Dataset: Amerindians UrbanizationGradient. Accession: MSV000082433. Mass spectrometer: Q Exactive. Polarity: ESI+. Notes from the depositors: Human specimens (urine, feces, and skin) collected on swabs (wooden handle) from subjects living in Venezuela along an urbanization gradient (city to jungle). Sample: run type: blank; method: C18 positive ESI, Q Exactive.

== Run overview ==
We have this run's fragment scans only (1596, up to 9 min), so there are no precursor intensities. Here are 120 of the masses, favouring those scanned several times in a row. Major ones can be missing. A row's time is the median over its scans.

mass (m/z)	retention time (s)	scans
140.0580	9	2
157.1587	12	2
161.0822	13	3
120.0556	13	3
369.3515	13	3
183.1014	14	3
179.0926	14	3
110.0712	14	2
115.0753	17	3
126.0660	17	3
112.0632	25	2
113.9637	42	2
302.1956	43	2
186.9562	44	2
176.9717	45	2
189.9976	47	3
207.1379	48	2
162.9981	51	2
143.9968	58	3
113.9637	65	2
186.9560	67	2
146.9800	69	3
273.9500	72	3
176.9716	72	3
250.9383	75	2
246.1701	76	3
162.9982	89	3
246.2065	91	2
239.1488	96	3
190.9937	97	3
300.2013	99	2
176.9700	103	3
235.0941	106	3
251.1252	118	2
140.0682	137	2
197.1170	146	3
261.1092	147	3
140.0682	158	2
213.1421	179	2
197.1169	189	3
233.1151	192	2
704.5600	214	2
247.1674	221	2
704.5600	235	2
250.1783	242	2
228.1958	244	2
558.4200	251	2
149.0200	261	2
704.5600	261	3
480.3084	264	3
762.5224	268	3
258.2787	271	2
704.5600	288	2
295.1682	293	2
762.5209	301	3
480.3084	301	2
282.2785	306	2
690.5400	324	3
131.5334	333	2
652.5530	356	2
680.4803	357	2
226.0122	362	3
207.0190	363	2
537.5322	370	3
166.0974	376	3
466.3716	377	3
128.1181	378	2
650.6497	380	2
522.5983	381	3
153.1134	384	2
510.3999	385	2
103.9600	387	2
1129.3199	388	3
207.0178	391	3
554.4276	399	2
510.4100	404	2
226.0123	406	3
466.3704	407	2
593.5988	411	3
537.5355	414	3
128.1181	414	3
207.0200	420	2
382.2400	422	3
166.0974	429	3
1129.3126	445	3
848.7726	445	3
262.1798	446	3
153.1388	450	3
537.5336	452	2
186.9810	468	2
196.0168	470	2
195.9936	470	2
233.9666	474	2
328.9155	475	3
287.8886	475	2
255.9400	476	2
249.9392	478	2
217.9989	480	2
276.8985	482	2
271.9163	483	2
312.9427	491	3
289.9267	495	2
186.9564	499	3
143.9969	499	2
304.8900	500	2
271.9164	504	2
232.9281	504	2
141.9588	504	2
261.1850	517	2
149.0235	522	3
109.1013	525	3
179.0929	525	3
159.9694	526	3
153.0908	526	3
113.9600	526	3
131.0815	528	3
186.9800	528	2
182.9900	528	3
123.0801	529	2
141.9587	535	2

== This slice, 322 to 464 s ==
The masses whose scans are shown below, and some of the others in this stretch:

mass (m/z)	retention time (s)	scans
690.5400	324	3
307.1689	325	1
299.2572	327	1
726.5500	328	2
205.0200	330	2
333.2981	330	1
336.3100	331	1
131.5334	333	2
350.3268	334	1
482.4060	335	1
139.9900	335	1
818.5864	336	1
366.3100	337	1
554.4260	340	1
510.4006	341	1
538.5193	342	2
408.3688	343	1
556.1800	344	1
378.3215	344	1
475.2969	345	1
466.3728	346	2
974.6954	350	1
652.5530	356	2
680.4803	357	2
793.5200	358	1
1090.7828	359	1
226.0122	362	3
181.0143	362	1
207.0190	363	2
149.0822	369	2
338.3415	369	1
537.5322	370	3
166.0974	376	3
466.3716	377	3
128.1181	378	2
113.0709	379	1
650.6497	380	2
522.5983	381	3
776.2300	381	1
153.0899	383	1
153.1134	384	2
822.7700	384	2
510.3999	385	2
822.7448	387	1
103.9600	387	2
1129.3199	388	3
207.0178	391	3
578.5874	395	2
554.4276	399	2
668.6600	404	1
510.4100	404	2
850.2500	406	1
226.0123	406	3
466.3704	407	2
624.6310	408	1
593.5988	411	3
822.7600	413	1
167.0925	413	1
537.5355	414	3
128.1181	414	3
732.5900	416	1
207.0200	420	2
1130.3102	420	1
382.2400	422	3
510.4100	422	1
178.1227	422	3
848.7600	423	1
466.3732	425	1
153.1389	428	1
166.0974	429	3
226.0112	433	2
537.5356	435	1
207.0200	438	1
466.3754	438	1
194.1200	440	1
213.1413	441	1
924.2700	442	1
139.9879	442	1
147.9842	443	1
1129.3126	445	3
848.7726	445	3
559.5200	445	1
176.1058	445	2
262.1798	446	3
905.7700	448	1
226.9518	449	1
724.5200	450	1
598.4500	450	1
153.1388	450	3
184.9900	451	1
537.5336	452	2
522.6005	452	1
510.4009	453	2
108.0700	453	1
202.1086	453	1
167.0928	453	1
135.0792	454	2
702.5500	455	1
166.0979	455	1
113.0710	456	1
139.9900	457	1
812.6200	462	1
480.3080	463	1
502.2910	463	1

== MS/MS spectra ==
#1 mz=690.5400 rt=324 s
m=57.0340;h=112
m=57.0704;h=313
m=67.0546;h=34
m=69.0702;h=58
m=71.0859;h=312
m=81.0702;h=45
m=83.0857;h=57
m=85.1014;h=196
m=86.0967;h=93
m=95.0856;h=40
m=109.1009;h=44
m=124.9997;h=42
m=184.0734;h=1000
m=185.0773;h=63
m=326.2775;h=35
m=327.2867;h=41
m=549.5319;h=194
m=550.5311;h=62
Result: [M+H]+ of PC O-30:1, C38H76NO7P (rule-based lipid annotation).
Annotated peaks:
- 184.0734 = C5H15NO4P+
- 124.9997 = C2H6O4P+
- 109.1009 = C8H13+
- 86.0967 = C5H12N+
- 85.1014 = C6H13+
- 83.0857 = C6H11+
- 81.0702 = C6H9+
- 71.0859 = C5H11+
- 69.0702 = C5H9+
- 57.0704 = C4H9+
- 57.0340 = C3H5O+

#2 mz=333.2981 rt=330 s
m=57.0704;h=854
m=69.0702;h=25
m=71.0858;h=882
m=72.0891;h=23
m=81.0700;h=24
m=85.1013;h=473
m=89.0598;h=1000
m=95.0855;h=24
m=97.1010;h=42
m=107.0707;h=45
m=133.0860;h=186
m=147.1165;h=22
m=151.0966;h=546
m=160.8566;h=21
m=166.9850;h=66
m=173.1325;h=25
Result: [M+H]+ of C19H40O4; a weak lead is 2-[2-(2-tridecoxyethoxy)ethoxy]ethanol, CCCCCCCCCCCCCOCCOCCOCCO or something close to it. Likely class: Organooxygen compounds.
Annotated peaks:
- 151.0966 = C6H15O4+ loss of C13H26
- 107.0707 = C4H11O3+
- 97.1010 = C7H13+
- 85.1013 = C6H13+
- 71.0858 = C5H11+
- 57.0704 = C4H9+

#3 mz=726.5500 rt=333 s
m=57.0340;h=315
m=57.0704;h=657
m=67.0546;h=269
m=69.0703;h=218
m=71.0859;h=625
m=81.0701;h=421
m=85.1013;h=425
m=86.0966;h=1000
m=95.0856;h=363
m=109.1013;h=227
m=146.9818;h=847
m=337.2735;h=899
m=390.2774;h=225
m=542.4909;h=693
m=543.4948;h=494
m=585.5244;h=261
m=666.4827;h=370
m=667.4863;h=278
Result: Fragments with one fitting formula: 109.1013 C8H13+, 95.0856 C7H11+, 86.0966 C5H12N+, 85.1013 C6H13+, 81.0701 C6H9+, 71.0859 C5H11+, 69.0703 C5H9+, 67.0546 C5H7+, 57.0704 C4H9+, 57.0340 C3H5O+. Often a marker: 86.0966 (leucine or isoleucine immonium); isomers are possible. No confident formula. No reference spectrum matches.

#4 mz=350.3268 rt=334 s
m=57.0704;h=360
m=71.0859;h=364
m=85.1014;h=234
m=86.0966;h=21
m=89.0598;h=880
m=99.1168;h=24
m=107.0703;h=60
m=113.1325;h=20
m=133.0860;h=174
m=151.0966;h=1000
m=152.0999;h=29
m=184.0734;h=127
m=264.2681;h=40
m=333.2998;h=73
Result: Elutes with scan 2, and the two masses fit one molecule, C19H40O4, as [M+H]+ there and [M+NH4]+ here. [M+NH4]+ of C19H40O4; a weak lead is 2-[2-(2-tridecoxyethoxy)ethoxy]ethanol, CCCCCCCCCCCCCOCCOCCOCCO or something close to it. Likely class: Organooxygen compounds.
Annotated peaks:
- 333.2998 = C19H41O4+ loss of NH3
- 151.0966 = C6H15O4+ loss of C13H29N
- 107.0703 = C4H11O3+
- 85.1014 = C6H13+
- 71.0859 = C5H11+
- 57.0704 = C4H9+

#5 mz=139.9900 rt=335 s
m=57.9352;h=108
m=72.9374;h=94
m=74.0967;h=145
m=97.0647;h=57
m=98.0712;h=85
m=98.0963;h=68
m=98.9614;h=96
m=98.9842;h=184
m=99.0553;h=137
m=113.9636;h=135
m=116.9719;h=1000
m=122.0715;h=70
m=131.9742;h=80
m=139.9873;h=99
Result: No confident formula. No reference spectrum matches.

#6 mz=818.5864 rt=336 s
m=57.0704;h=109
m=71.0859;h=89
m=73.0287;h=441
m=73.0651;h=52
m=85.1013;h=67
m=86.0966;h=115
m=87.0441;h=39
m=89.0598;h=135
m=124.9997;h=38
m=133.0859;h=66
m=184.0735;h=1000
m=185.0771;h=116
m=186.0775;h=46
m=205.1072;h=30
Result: Fragments with one fitting formula: 89.0598 C4H9O2+, 86.0966 C5H12N+, 85.1013 C6H13+, 73.0287 C3H5O2+, 71.0859 C5H11+, 57.0704 C4H9+. No confident formula. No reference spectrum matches.

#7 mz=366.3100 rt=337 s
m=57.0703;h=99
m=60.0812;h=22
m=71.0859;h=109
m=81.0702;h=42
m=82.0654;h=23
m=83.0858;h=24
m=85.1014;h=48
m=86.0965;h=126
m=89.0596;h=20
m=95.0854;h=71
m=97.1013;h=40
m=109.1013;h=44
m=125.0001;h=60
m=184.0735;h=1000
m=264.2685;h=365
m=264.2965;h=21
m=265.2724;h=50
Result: Fragments with one fitting formula: 95.0854 C7H11+, 86.0965 C5H12N+, 71.0859 C5H11+, 57.0703 C4H9+. No confident formula. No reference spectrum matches.

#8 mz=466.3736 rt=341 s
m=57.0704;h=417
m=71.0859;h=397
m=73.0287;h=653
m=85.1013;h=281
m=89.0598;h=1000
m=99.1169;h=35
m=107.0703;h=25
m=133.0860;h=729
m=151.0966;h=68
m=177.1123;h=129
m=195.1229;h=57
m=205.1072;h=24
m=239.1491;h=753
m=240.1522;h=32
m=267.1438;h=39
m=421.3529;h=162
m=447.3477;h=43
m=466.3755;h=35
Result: C24H52NO7+; most likely C24H48O7 as [M+NH4]+. No structure assigned. Likely class: Carboxylic acids and derivatives. This scan alone may not settle the call.
Annotated peaks:
- 466.3755 = C24H52NO7+ precursor
- 421.3529 = C23H49O6+ loss of CH3NO
- 239.1491 = C10H23O6+
- 195.1229 = C8H19O5+
- 151.0966 = C6H15O4+
- 85.1013 = C6H13+
- 73.0287 = C3H5O2+
- 71.0859 = C5H11+
- 57.0704 = C4H9+
Candidates for C24H48O7 [M+NH4]+, with the chance of each:
- CCCCCCCCCCCCCC(=O)OCCOCCOCCOCCOCCO: 0.06
- CCCCCCCCCCCCCOCCOCCOCCOCCOCCOC=O (in silico): 0.05
- CCCCCCCCCCCCOCCOCCOCCOCCOCCOC(C)=O: 0.03
- not listed: 0.86

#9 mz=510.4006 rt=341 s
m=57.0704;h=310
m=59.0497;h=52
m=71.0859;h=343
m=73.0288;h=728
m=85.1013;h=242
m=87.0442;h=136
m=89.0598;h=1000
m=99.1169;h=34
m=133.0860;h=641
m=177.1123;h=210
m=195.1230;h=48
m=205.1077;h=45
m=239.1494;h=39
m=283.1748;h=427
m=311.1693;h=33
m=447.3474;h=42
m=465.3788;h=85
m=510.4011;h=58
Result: C26H56NO8+; most likely C26H52O8 as [M+NH4]+. No structure assigned.
Annotated peaks:
- 510.4011 = C26H56NO8+ precursor
- 465.3788 = C25H53O7+ loss of CH3NO
- 283.1748 = C12H27O7+
- 205.1077 = C9H17O5+
- 195.1230 = C8H19O5+
- 177.1123 = C8H17O4+
- 133.0860 = C6H13O3+
- 89.0598 = C4H9O2+
- 87.0442 = C4H7O2+
- 85.1013 = C6H13+
- 73.0288 = C3H5O2+
- 71.0859 = C5H11+
- 59.0497 = C3H7O+
- 57.0704 = C4H9+

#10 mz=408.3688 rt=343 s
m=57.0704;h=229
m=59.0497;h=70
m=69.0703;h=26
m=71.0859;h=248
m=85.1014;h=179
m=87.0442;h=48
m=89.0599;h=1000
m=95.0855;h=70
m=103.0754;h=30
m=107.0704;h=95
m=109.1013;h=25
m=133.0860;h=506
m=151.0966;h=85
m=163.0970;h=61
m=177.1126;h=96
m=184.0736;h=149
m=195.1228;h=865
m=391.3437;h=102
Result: [M+NH4]+ of C22H46O5; a weak lead is 2-[2-[2-(2-tetradecoxyethoxy)ethoxy]ethoxy]ethanol, CCCCCCCCCCCCCCOCCOCCOCCOCCO or something close to it. Likely class: Organooxygen compounds.
Annotated peaks:
- 391.3437 = C22H47O5+ loss of NH3
- 195.1228 = C8H19O5+
- 163.0970 = C7H15O4+
- 151.0966 = C6H15O4+
- 107.0704 = C4H11O3+
- 95.0855 = C7H11+
- 87.0442 = C4H7O2+
- 85.1014 = C6H13+
- 71.0859 = C5H11+
- 59.0497 = C3H7O+
- 57.0704 = C4H9+

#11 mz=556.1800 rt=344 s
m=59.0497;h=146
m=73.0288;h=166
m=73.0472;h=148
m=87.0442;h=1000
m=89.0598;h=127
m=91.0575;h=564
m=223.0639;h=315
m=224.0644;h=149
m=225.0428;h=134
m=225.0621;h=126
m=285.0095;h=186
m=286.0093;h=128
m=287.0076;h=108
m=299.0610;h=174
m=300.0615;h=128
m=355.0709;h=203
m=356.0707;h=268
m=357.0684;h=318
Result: Fragments with one fitting formula: 89.0598 C4H9O2+, 87.0442 C4H7O2+, 73.0288 C3H5O2+, 59.0497 C3H7O+. No confident formula. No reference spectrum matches.

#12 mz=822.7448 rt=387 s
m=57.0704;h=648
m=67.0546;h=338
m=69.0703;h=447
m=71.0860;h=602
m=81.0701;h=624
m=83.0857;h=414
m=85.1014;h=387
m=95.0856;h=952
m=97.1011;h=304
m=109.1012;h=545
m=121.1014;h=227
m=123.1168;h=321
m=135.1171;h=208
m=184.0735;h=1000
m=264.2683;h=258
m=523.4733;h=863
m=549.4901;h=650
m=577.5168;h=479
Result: Fragments with one fitting formula: 135.1171 C10H15+, 123.1168 C9H15+, 121.1014 C9H13+, 109.1012 C8H13+, 97.1011 C7H13+, 95.0856 C7H11+, 85.1014 C6H13+, 83.0857 C6H11+, 81.0701 C6H9+, 71.0860 C5H11+, 69.0703 C5H9+, 67.0546 C5H7+, 57.0704 C4H9+. No confident formula. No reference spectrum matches.

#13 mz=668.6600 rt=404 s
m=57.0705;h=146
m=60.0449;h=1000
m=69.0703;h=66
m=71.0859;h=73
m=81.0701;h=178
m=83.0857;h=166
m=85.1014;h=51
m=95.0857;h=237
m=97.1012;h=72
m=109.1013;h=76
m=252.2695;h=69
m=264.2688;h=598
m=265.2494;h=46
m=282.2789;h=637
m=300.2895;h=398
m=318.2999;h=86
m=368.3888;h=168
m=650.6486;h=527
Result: Likely the lipid Cer 42:0;O3 (C42H85NO4, [M+H]+).
Annotated peaks:
- 650.6486 = C42H84NO3+ loss of H2O
- 368.3888 = C24H50NO+
- 318.2999 = C18H40NO3+
- 300.2895 = C18H38NO2+
- 282.2789 = C18H36NO+
- 264.2688 = C18H34N+
- 252.2695 = C17H34N+
- 109.1013 = C8H13+
- 97.1012 = C7H13+
- 95.0857 = C7H11+
- 85.1014 = C6H13+
- 83.0857 = C6H11+
- 81.0701 = C6H9+
- 71.0859 = C5H11+
- 69.0703 = C5H9+
- 60.0449 = C2H6NO+
- 57.0705 = C4H9+

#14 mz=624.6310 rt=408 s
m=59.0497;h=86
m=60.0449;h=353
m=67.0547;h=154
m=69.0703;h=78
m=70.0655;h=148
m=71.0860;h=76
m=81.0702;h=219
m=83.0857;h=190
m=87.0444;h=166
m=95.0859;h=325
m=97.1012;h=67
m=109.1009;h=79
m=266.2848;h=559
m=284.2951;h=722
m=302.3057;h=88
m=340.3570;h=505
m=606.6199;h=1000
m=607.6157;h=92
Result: Level 3: C40H81NO3 | [M+H]+ | Cer 40:0;O2 or isomer.
Annotated peaks:
- 606.6199 = C40H80NO2+ loss of H2O
- 340.3570 = C22H46NO+
- 302.3057 = C18H40NO2+
- 284.2951 = C18H38NO+
- 266.2848 = C18H36N+
- 109.1009 = C8H13+
- 97.1012 = C7H13+
- 95.0859 = C7H11+

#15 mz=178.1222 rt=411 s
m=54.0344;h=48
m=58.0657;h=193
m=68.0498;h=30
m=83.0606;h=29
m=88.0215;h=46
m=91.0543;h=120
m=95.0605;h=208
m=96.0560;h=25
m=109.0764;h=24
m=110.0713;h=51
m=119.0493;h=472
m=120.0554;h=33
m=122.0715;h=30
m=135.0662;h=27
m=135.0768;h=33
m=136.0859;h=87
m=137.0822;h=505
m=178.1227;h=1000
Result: The ion is C11H16NO+.

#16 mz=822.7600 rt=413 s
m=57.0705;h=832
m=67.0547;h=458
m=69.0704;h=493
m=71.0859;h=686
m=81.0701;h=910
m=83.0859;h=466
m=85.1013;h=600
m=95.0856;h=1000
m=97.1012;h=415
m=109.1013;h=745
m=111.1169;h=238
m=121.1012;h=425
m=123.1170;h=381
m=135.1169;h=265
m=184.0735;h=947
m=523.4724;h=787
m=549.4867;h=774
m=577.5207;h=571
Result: Fragments with one fitting formula: 135.1169 C10H15+, 123.1170 C9H15+, 121.1012 C9H13+, 111.1169 C8H15+, 109.1013 C8H13+, 97.1012 C7H13+, 95.0856 C7H11+, 85.1013 C6H13+, 83.0859 C6H11+, 81.0701 C6H9+, 71.0859 C5H11+, 69.0704 C5H9+, 67.0547 C5H7+, 57.0705 C4H9+. No confident formula. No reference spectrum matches.

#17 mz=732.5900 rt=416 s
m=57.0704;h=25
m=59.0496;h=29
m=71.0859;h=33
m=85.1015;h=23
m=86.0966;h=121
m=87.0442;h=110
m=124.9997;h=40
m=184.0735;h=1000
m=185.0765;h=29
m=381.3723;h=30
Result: [M+H]+ of PC O-33:1, C41H82NO7P (rule-based lipid annotation).
Annotated peaks:
- 184.0735 = C5H15NO4P+
- 124.9997 = C2H6O4P+
- 87.0442 = C4H7O2+
- 86.0966 = C5H12N+

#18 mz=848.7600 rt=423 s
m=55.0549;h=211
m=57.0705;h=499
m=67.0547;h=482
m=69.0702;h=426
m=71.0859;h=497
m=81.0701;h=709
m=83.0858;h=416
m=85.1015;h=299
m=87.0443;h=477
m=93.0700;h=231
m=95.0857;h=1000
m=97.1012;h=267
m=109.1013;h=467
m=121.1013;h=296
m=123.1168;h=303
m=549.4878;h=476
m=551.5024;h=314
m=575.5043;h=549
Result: Fragments with one fitting formula: 123.1168 C9H15+, 121.1013 C9H13+, 109.1013 C8H13+, 97.1012 C7H13+, 95.0857 C7H11+, 93.0700 C7H9+, 87.0443 C4H7O2+, 85.1015 C6H13+, 83.0858 C6H11+, 81.0701 C6H9+, 71.0859 C5H11+, 69.0702 C5H9+, 67.0547 C5H7+, 57.0705 C4H9+, 55.0549 C4H7+. No confident formula. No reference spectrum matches.

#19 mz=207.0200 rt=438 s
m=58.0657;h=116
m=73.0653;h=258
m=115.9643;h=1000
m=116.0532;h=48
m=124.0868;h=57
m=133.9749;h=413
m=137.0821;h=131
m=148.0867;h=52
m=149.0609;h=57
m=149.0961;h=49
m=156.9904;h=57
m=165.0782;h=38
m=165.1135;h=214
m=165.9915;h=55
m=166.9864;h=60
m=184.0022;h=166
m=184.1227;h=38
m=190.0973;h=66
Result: No confident formula. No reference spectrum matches.

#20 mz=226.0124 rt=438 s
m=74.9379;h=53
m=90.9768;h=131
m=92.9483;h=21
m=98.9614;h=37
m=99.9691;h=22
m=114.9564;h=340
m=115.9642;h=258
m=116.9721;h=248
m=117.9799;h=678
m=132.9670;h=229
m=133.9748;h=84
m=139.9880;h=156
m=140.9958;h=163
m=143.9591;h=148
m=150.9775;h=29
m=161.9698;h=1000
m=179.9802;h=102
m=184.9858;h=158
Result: Reads as inorganic or metal-containing ion.

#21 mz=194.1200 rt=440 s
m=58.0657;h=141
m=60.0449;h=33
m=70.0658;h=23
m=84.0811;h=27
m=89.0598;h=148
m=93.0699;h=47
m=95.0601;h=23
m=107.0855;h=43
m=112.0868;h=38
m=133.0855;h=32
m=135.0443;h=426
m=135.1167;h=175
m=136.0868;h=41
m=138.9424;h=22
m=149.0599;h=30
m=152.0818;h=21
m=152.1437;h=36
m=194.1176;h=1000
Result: C11H16NO2+; most likely C11H15NO2 as [M+H]+. No structure assigned.
Annotated peaks:
- 194.1176 = C11H16NO2+ precursor
- 149.0599 = C9H9O2+ loss of C2H7N
- 135.1167 = C10H15+ loss of CHNO2
- 135.0443 = C8H7O2+ loss of C3H9N
- 107.0855 = C8H11+ loss of C3H5NO2
- 93.0699 = C7H9+ loss of C4H7NO2
- 84.0811 = C5H10N+ loss of C6H6O2
- 70.0658 = C4H8N+ loss of C7H8O2
- 60.0449 = C2H6NO+ loss of C9H10O
- 58.0657 = C3H8N+ loss of C8H8O2

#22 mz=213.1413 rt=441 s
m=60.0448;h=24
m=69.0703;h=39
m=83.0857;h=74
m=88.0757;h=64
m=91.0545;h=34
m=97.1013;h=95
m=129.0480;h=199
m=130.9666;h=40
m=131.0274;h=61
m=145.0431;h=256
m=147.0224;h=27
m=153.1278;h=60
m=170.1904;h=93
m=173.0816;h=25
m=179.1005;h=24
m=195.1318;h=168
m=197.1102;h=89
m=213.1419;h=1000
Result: Losses from the precursor: H2O to 195.1318. Fragments with one fitting formula: 97.1013 C7H13+, 83.0857 C6H11+, 69.0703 C5H9+. No confident formula. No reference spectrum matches.

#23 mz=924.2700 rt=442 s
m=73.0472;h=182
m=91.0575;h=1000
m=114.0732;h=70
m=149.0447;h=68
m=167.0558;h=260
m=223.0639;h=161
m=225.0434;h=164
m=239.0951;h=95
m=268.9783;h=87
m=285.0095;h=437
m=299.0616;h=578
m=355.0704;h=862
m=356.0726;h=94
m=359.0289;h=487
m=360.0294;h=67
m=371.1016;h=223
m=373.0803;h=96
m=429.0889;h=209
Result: Reads as siloxane background ion.

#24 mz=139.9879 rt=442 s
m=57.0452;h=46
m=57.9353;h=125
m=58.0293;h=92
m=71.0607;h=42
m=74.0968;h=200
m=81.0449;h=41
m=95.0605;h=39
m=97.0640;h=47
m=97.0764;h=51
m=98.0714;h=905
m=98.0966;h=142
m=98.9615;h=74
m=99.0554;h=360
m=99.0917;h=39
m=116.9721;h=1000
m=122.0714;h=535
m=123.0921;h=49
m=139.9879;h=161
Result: Reads as inorganic or metal-containing ion. This scan alone may not settle the call.

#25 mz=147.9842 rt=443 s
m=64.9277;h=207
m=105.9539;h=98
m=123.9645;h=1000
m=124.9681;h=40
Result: Reads as inorganic or metal-containing ion.

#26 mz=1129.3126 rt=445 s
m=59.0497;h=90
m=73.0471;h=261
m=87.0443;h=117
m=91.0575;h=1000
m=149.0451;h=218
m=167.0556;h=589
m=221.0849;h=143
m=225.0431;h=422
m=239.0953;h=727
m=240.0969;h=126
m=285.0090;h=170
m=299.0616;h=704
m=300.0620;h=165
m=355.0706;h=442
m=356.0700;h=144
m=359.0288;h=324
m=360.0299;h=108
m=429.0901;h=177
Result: Reads as siloxane background ion.

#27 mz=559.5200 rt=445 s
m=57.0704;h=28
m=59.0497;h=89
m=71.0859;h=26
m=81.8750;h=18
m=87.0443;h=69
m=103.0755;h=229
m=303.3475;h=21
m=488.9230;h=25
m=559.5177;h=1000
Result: Ion formula probably C36H67N2O2+. This scan alone may not settle the call.
Annotated peaks:
- 559.5177 = C36H67N2O2+ precursor
- 103.0755 = C5H11O2+
- 87.0443 = C4H7O2+
- 71.0859 = C5H11+
- 59.0497 = C3H7O+
- 57.0704 = C4H9+

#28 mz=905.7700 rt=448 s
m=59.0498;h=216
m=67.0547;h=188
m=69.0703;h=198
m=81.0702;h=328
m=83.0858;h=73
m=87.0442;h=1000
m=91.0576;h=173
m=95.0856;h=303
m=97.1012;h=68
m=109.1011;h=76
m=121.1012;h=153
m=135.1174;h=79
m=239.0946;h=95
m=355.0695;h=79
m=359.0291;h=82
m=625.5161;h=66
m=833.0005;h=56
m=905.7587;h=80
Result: Fragments with one fitting formula: 135.1174 C10H15+, 121.1012 C9H13+, 109.1011 C8H13+, 97.1012 C7H13+, 95.0856 C7H11+, 87.0442 C4H7O2+, 83.0858 C6H11+, 81.0702 C6H9+, 69.0703 C5H9+, 67.0547 C5H7+, 59.0498 C3H7O+. No confident formula. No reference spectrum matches.

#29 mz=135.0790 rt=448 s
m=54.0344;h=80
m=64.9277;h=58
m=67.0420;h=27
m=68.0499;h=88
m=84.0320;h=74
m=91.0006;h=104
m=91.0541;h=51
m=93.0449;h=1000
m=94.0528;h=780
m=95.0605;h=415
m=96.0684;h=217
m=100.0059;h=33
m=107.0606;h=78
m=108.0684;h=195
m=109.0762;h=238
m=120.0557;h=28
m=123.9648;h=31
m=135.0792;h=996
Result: Losses from the precursor: HCN to 108.0684. Fragments with one fitting formula: 107.0606 C6H7N2+, 95.0605 C5H7N2+, 93.0449 C5H5N2+, 91.0541 C7H7+, 68.0499 C4H6N+. No confident formula. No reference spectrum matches.

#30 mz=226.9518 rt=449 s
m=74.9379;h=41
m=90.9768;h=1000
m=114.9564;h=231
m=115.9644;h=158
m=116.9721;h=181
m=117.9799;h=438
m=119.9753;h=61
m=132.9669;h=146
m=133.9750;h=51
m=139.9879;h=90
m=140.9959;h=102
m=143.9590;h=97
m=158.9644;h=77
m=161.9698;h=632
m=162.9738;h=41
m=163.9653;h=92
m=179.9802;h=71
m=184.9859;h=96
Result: Reads as salt cluster ion.

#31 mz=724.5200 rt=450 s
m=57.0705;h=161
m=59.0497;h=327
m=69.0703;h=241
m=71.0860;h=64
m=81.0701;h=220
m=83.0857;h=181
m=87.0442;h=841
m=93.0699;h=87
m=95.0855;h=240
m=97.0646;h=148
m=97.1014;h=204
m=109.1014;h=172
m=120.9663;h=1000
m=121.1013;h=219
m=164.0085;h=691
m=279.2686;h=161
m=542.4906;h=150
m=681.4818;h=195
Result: Ion formula probably C39H76NNaO7P+. Likely class: Glycerophospholipids.
Annotated peaks:
- 681.4818 = C37H71NaO7P+ loss of C2H5N
- 279.2686 = C19H35O+
- 164.0085 = C2H8NNaO4P+
- 121.1013 = C9H13+
- 109.1014 = C8H13+
- 97.1014 = C7H13+
- 97.0646 = C6H9O+
- 95.0855 = C7H11+
- 93.0699 = C7H9+
- 87.0442 = C4H7O2+
- 83.0857 = C6H11+
- 81.0701 = C6H9+
- 71.0860 = C5H11+
- 69.0703 = C5H9+
- 59.0497 = C3H7O+
- 57.0705 = C4H9+

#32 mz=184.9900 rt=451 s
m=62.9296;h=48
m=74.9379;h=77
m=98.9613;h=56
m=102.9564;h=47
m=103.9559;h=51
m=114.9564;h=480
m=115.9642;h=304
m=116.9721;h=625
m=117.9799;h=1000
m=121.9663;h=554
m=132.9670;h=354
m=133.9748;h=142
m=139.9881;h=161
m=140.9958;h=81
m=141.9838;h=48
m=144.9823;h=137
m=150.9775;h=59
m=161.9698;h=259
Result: Reads as inorganic or metal-containing ion.

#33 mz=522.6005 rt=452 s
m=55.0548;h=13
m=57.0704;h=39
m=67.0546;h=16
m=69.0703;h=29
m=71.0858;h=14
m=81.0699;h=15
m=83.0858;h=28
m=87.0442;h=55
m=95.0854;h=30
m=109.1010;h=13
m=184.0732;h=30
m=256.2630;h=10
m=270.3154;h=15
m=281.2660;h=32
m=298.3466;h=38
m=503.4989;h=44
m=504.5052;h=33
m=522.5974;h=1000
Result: Fragments with one fitting formula: 109.1010 C8H13+, 95.0854 C7H11+, 87.0442 C4H7O2+, 83.0858 C6H11+, 81.0699 C6H9+, 71.0858 C5H11+, 69.0703 C5H9+, 67.0546 C5H7+, 57.0704 C4H9+, 55.0548 C4H7+. No confident formula. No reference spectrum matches.

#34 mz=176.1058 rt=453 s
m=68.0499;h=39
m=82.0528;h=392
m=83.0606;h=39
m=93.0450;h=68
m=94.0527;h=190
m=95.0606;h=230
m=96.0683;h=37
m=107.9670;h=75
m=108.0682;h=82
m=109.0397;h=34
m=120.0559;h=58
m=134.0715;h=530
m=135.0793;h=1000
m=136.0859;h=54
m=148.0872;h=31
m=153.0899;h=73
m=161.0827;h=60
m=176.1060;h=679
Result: No confident formula. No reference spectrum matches.

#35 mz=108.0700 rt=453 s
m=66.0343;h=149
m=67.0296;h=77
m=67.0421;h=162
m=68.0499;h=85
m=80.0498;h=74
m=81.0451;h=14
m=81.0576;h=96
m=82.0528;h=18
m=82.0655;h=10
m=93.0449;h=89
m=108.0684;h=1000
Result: Fragments with one fitting formula: 93.0449 C5H5N2+, 81.0451 C4H5N2+, 80.0498 C5H6N+, 68.0499 C4H6N+, 67.0296 C3H3N2+, 66.0343 C4H4N+. No confident formula. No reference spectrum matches.

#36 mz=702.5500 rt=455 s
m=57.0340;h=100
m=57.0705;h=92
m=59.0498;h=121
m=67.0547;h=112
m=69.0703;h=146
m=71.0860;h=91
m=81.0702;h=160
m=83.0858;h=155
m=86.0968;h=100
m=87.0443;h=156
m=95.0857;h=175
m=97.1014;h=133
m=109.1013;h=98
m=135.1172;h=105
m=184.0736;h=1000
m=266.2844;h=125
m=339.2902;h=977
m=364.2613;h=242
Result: Fragments with one fitting formula: 135.1172 C10H15+, 109.1013 C8H13+, 97.1014 C7H13+, 95.0857 C7H11+, 87.0443 C4H7O2+, 86.0968 C5H12N+, 83.0858 C6H11+, 81.0702 C6H9+, 71.0860 C5H11+, 69.0703 C5H9+, 67.0547 C5H7+, 59.0498 C3H7O+, 57.0705 C4H9+, 57.0340 C3H5O+. No confident formula. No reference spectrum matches.

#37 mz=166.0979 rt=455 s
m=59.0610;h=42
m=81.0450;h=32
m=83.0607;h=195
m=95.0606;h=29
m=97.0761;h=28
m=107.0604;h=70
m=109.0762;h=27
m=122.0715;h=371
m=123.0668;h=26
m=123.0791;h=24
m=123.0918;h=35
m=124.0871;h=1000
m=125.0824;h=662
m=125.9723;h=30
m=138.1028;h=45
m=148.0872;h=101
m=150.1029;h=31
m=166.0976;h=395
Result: C8H12N3O+; most likely C8H11N3O as [M+H]+. No structure assigned.
Annotated peaks:
- 166.0976 = C8H12N3O+ precursor
- 148.0872 = C8H10N3+ loss of H2O
- 138.1028 = C7H12N3+ loss of CO
- 124.0871 = C6H10N3+ loss of C2H2O
- 122.0715 = C6H8N3+ loss of C2H4O
- 107.0604 = C6H7N2+ loss of C2H5NO
- 83.0607 = C4H7N2+ loss of C4H5NO
- 59.0610 = C2H7N2+ loss of C6H5NO
Candidates for C8H11N3O [M+H]+, with the chance of each:
- N-[(2-methylpyrimidin-4-yl)methyl]acetamide, CC(=O)NCc1ccnc(C)n1: 0.05
- CC(=O)Cc1cnc(C)nc1N (in silico): 0.05
- Cc1ncc(CCC=O)c(N)n1 (in silico): 0.03
- not listed: 0.87

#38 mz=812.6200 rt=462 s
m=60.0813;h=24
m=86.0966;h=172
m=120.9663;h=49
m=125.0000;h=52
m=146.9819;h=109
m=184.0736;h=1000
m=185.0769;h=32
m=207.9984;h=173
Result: [M+H]+ of PC 38:3, C46H86NO8P.
Annotated peaks:
- 184.0736 = C5H15NO4P+
- 125.0000 = C2H6O4P+
- 86.0966 = C5H12N+

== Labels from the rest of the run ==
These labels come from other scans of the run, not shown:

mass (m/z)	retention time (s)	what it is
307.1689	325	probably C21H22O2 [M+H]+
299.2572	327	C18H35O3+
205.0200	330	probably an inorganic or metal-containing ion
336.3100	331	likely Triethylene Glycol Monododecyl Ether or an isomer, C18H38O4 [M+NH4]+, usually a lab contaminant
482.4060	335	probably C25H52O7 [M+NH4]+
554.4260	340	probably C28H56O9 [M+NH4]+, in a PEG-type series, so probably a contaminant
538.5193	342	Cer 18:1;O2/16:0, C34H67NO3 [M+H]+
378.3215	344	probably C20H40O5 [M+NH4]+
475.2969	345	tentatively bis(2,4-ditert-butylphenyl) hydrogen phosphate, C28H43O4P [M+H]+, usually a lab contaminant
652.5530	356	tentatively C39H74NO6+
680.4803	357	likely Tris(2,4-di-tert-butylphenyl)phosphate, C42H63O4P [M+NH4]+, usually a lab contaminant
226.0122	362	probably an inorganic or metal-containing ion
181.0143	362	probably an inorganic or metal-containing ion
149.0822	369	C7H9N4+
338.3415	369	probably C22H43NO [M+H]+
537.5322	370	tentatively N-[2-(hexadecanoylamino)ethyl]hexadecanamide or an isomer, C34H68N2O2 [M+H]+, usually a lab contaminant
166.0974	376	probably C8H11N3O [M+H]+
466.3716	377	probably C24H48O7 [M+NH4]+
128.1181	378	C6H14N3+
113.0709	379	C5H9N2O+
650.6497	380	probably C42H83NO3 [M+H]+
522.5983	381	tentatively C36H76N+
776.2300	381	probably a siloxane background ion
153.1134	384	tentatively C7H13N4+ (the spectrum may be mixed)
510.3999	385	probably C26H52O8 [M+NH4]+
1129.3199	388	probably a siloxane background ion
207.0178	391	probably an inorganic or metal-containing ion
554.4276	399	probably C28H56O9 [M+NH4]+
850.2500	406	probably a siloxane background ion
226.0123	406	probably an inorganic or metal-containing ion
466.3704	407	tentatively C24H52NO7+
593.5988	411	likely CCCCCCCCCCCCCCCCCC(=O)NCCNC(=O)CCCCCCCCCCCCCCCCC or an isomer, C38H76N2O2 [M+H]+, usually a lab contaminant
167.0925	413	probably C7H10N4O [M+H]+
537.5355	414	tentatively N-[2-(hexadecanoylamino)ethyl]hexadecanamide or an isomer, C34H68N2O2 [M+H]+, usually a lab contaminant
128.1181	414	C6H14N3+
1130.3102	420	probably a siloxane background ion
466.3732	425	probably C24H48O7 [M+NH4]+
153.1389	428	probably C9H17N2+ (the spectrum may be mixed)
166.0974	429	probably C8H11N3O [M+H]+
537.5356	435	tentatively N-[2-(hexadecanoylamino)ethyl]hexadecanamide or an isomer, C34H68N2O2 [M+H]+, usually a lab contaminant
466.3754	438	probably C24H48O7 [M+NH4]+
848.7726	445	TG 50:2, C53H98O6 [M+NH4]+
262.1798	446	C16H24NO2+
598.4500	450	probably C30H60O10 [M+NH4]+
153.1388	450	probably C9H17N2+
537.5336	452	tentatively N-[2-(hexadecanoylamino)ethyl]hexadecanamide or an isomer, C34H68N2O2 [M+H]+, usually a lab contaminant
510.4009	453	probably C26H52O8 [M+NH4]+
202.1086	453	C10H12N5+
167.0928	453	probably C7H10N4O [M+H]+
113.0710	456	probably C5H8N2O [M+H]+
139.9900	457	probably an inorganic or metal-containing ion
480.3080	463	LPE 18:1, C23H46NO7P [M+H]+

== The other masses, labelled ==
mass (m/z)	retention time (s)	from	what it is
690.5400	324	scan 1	PC O-30:1, C38H76NO7P [M+H]+
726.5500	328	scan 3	unassigned
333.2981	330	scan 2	tentatively 2-[2-(2-tridecoxyethoxy)ethoxy]ethanol or an isomer, C19H40O4 [M+H]+, usually a lab contaminant
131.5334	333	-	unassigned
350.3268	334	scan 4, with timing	probably [M+NH4]+ of the molecule that gives 333.2981 (tentatively 2-[2-(2-tridecoxyethoxy)ethoxy]ethanol or an isomer), usually a lab contaminant
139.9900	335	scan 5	unassigned
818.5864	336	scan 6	unassigned
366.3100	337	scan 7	unassigned
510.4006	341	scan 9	probably C26H52O8 [M+NH4]+, in a PEG-type series, so probably a contaminant
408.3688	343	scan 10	tentatively 2-[2-[2-(2-tetradecoxyethoxy)ethoxy]ethoxy]ethanol or an isomer, C22H46O5 [M+NH4]+, usually a lab contaminant
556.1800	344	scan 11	unassigned
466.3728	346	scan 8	probably C24H48O7 [M+NH4]+, in a PEG-type series, so probably a contaminant
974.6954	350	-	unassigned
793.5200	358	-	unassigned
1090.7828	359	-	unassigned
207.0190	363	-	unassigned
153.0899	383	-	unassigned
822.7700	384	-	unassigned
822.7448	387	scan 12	unassigned
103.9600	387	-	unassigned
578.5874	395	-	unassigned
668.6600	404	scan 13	likely Cer 42:0;O3, C42H85NO4 [M+H]+
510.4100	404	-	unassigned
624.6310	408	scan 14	tentatively Cer 40:0;O2 or an isomer, C40H81NO3 [M+H]+
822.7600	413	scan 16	unassigned
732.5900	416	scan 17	PC O-33:1, C41H82NO7P [M+H]+
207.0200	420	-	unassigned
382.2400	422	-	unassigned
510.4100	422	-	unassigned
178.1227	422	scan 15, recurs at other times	probably C11H16NO+ (perhaps background, or a peak's tail)
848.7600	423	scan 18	unassigned
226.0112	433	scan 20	probably an inorganic or metal-containing ion
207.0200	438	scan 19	unassigned
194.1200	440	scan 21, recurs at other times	probably C11H15NO2 [M+H]+ (perhaps background, or a peak's tail)
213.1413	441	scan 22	unassigned
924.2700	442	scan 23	probably a siloxane background ion
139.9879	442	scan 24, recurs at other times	probably an inorganic or metal-containing ion (perhaps background, or a peak's tail)
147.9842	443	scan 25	probably an inorganic or metal-containing ion
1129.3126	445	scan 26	probably a siloxane background ion
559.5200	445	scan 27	tentatively C36H67N2O2+
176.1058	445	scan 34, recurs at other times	unassigned (perhaps background, or a peak's tail)
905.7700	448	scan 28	unassigned
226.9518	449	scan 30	probably a salt cluster ion
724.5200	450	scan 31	tentatively C39H76NNaO7P+
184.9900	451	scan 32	probably an inorganic or metal-containing ion
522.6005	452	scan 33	unassigned
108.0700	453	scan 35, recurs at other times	unassigned (perhaps background, or a peak's tail)
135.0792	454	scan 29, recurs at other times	unassigned (perhaps background, or a peak's tail)
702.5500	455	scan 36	unassigned
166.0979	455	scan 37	probably C8H11N3O [M+H]+
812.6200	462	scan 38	PC 38:3, C46H86NO8P [M+H]+
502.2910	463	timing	probably [M+Na]+ of the molecule that gives 480.3080 (LPE 18:1)

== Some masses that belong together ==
- At 330 s, 2 masses probably come from one molecule, tentatively 2-[2-(2-tridecoxyethoxy)ethoxy]ethanol or an isomer (C19H40O4), usually a lab contaminant: 333.2981 [M+H]+ and 350.3268 [M+NH4]+.
- At 463 s, 2 masses probably come from one molecule, LPE 18:1 (C23H46NO7P): 480.3080 [M+H]+ and 502.2910 [M+Na]+.